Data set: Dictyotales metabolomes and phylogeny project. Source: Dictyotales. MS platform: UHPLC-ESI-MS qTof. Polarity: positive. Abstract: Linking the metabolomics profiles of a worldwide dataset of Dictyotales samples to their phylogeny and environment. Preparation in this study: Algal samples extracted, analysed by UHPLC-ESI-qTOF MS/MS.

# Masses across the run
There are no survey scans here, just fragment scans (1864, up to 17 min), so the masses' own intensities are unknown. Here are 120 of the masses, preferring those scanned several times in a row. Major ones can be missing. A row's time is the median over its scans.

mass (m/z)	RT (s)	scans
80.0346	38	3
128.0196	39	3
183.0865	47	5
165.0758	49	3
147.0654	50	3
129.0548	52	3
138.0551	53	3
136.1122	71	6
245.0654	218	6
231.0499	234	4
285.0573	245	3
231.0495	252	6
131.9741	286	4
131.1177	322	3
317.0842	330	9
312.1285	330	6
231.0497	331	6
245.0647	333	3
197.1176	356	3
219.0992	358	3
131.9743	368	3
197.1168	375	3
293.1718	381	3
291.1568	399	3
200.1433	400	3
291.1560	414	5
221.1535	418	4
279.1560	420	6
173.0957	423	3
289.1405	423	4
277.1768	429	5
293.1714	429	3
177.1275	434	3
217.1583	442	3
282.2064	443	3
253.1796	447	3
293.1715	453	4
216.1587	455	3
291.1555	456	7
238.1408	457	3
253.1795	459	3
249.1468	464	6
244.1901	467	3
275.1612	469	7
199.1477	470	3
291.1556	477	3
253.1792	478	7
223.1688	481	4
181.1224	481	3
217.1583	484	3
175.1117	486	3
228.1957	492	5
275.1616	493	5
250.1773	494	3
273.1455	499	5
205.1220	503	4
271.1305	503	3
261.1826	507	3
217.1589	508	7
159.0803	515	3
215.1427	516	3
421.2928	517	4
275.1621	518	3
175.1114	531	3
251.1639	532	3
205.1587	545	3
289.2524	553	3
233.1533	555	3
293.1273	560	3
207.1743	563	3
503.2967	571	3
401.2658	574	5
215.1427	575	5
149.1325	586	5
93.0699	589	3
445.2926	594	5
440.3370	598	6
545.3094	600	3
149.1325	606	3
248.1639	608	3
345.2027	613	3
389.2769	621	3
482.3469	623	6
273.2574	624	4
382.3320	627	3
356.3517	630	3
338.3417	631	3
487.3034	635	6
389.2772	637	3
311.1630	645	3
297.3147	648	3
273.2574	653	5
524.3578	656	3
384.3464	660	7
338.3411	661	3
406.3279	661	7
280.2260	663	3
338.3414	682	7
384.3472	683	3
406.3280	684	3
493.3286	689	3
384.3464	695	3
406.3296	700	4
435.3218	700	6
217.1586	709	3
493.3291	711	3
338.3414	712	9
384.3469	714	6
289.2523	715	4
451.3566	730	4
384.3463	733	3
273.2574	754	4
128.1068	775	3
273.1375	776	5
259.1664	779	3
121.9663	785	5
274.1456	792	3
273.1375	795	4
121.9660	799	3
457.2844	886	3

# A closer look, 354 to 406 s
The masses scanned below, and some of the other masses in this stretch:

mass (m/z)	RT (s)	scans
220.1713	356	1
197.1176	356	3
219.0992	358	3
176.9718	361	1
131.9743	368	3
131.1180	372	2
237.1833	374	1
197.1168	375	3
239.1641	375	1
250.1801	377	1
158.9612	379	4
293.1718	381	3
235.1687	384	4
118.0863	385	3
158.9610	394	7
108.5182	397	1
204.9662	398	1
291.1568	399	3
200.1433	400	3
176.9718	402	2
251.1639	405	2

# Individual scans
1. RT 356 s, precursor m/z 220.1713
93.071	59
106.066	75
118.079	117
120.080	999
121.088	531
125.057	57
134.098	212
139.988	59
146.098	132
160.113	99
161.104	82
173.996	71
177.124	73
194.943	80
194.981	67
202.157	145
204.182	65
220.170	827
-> By mass alone: 106.066 C7H8N+. No formula scored well. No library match.

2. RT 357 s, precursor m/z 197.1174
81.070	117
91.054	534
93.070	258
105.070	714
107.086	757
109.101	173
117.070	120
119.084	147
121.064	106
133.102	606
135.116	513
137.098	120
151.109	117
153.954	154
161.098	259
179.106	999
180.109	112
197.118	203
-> Losses from the precursor: H2O to 179.106, CH2O2 + H2O to 133.102. [M+H]+ of C11H16O3, probably Loliolide, CC1(C)CC(O)CC2(C)OC(=O)C=C12.
Chance of each structure for C11H16O3 [M+H]+: Loliolide, CC1(C)CC(O)CC2(C)OC(=O)C=C12: 0.85 | none of these: 0.15

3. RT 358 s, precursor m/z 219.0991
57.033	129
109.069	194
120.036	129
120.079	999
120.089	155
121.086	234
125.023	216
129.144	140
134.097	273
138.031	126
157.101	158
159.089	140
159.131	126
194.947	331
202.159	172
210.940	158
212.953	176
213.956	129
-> Appears at about the same time as scan 2, and the two masses fit one molecule, C11H16O3, as [M+H]+ there and [M+Na]+ here. Going by this scan only: By mass alone: 57.033 C3H5O+. No formula scored well. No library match.

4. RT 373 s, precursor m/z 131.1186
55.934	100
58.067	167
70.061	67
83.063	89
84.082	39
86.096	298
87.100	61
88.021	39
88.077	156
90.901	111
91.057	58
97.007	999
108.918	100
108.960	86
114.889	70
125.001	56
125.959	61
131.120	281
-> Losses from the precursor: CH3NO to 86.096. By mass alone: 86.096 C5H12N+. No formula scored well. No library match.

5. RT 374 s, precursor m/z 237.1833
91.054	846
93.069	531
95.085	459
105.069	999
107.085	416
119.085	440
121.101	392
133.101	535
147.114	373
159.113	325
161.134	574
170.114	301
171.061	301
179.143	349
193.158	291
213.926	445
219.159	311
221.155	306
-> By mass alone: 133.101 C10H13+, 121.101 C9H13+, 119.085 C9H11+, 91.054 C7H7+. No formula scored well. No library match.

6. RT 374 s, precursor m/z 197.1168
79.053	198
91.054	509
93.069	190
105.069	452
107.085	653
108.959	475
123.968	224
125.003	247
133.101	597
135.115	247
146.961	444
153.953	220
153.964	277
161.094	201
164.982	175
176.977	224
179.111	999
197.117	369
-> Losses from the precursor: CH2O2 + H2O to 133.101. Assigned product ions: 133.101 C10H13+, 107.085 C8H11+, 105.069 C8H9+, 93.069 C7H9+, 91.054 C7H7+. The ion is C11H17O3+. Some main peaks are unassigned, so the spectrum may be mixed.

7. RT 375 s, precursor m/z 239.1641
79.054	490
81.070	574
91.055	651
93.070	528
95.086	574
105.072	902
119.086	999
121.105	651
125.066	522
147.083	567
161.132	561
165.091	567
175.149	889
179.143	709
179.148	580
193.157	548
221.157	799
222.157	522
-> Losses from the precursor: C2H4O2 to 179.143, CH2O2 + H2O to 175.149. Fragments: 179.143 C12H19O+, 175.149 C13H19+, 119.086 C9H11+. The ion is C14H23O3+.

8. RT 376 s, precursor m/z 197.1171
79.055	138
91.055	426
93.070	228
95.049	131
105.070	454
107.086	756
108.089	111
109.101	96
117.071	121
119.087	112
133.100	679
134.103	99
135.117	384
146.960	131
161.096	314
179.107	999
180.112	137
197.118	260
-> Losses from the precursor: H2O to 179.107, 2 H2O to 161.096, CH2O2 + H2O to 133.100. [M+H]+ of C11H16O3, probably Loliolide, CC1(C)CC(O)CC2(C)OC(=O)C=C12. Likely class: Benzofurans.
Chance of each structure for C11H16O3 [M+H]+: Loliolide, CC1(C)CC(O)CC2(C)OC(=O)C=C12: 0.81 | none of these: 0.19

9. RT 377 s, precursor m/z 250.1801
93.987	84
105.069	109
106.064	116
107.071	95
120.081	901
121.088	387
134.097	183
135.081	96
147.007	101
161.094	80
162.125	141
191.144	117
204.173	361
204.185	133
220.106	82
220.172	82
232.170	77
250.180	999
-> Assigned ions: 134.097 C9H12N+, 120.081 C8H10N+, 106.064 C7H8N+, 105.069 C8H9+. Best ion formula, uncertain: C15H24NO2+.

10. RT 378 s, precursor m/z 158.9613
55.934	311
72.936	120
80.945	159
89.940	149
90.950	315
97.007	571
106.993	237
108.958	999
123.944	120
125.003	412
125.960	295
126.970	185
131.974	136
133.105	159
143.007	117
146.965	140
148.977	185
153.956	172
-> Reads as salt cluster ion.

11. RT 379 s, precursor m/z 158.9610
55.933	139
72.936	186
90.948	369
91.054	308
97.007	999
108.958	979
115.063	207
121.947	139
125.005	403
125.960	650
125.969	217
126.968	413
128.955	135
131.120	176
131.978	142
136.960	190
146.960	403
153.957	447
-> Reads as inorganic or metal-containing ion.

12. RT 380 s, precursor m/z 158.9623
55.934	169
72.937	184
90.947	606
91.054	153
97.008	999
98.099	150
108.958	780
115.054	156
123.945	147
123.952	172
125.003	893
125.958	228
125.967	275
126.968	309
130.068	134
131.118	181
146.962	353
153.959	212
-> Reads as salt cluster ion.

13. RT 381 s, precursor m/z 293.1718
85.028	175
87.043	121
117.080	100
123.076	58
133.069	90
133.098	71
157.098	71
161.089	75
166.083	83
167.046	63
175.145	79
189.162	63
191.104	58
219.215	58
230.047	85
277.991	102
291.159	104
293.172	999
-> By mass alone: 85.028 C4H5O2+. No formula scored well. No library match.

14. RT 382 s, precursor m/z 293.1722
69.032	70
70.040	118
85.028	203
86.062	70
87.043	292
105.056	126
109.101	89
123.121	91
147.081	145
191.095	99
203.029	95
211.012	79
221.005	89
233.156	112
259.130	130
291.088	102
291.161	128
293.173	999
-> By mass alone: 109.101 C8H13+, 87.043 C4H7O2+, 85.028 C4H5O2+. No formula scored well. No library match.

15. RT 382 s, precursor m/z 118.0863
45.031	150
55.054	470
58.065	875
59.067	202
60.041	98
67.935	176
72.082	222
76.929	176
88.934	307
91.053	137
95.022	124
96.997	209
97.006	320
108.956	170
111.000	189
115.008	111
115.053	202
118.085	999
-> Losses from the precursor: CH2O2 to 72.082, C2H4O2 to 58.065. By mass alone: 58.065 C3H8N+, 55.054 C4H7+. No formula scored well. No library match.

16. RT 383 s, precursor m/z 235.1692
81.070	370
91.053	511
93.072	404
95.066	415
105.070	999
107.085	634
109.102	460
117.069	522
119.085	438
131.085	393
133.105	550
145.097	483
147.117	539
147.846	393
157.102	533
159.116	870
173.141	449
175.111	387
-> Fragments: 159.116 C12H15+, 147.117 C11H15+, 107.085 C8H11+, 105.070 C8H9+. The ion is C15H23O2+. Some main peaks are unassigned, so the spectrum may be mixed.

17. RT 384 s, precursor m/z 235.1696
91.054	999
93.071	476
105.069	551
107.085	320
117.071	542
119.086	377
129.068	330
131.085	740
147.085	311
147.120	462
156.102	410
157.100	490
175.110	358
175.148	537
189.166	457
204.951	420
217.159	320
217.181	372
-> Losses from the precursor: H2O to 217.159, C2H4O2 to 175.148. The ion is C15H23O2+. This scan alone may not settle the call.

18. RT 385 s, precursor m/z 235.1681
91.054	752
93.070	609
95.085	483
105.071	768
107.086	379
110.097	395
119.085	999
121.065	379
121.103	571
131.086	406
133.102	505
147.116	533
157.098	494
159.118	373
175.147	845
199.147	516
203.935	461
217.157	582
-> Losses from the precursor: 2 H2O to 199.147, C2H4O2 to 175.147. The ion is C15H23O2+.

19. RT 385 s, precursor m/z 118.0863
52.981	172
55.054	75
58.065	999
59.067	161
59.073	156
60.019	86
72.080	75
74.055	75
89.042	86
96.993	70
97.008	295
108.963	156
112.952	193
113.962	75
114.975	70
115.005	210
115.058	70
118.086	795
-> Losses from the precursor: C2H4O2 to 58.065. Assigned ions: 72.080 C4H10N+, 58.065 C3H8N+, 55.054 C4H7+. The ion is C5H12NO2+.

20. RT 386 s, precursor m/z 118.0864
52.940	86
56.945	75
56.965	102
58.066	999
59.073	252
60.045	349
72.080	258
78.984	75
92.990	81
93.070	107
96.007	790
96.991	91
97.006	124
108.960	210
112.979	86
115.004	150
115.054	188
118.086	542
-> Losses from the precursor: CH2O2 to 72.080, C2H4O2 to 58.066. The ion is C5H12NO2+. This scan alone may not settle the call.

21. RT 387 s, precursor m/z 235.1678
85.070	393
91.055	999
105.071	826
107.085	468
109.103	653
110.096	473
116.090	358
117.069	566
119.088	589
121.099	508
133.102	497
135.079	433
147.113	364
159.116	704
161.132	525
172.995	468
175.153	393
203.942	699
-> The ion is C15H23O2+. This scan alone may not settle the call. Some main peaks are unassigned, so the spectrum may be mixed.

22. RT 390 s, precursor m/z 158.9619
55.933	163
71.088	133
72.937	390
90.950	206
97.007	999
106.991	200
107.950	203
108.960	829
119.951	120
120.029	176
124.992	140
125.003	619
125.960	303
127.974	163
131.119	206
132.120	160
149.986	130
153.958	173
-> Reads as salt cluster ion.

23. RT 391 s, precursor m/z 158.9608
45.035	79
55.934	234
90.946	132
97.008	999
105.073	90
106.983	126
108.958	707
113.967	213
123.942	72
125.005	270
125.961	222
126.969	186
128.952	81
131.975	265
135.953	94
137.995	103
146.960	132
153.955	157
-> Reads as inorganic or metal-containing ion.

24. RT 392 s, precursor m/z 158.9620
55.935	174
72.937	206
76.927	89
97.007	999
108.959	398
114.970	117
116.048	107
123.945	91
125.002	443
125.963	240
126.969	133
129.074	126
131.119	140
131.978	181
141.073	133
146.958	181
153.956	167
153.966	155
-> Reads as salt cluster ion.

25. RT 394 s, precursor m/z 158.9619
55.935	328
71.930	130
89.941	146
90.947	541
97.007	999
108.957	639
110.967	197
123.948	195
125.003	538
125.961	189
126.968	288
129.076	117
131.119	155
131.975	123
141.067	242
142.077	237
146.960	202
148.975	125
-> Reads as salt cluster ion.

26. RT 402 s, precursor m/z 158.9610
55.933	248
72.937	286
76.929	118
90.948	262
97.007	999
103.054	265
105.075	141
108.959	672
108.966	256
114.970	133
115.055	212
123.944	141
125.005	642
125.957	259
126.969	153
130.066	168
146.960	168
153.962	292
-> Reads as inorganic or metal-containing ion.

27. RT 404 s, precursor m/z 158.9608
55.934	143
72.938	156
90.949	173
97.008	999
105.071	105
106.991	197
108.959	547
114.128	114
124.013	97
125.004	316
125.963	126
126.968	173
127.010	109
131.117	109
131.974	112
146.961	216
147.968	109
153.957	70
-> Reads as inorganic or metal-containing ion.

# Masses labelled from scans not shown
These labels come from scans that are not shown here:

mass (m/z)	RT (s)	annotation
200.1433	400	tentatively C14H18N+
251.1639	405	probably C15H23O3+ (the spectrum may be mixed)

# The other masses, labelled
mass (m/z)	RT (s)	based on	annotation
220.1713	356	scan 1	unassigned
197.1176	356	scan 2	likely Loliolide, C11H16O3 [M+H]+
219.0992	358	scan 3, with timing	probably [M+Na]+ of the molecule that gives 197.1176 (likely Loliolide)
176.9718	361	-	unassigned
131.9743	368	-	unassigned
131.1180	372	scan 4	unassigned
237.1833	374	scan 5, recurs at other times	unassigned (perhaps background, or a peak's tail)
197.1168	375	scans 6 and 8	likely Loliolide, C11H16O3 [M+H]+
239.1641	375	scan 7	probably C14H23O3+
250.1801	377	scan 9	tentatively C15H24NO2+
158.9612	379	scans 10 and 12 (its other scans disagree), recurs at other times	probably a salt cluster ion (perhaps background, or a peak's tail)
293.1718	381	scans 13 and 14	unassigned
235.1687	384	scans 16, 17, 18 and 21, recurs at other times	probably C15H23O2+ (the spectrum may be mixed) (perhaps background, or a peak's tail)
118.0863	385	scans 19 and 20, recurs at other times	probably C5H12NO2+ (perhaps background, or a peak's tail)
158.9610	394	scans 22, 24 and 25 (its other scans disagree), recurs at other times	probably a salt cluster ion (perhaps background, or a peak's tail)
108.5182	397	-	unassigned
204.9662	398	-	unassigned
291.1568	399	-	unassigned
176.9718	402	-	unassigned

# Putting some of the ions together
- At 356 s, 2 masses probably come from one molecule, likely Loliolide (C11H16O3): 197.1176 [M+H]+ and 219.0992 [M+Na]+.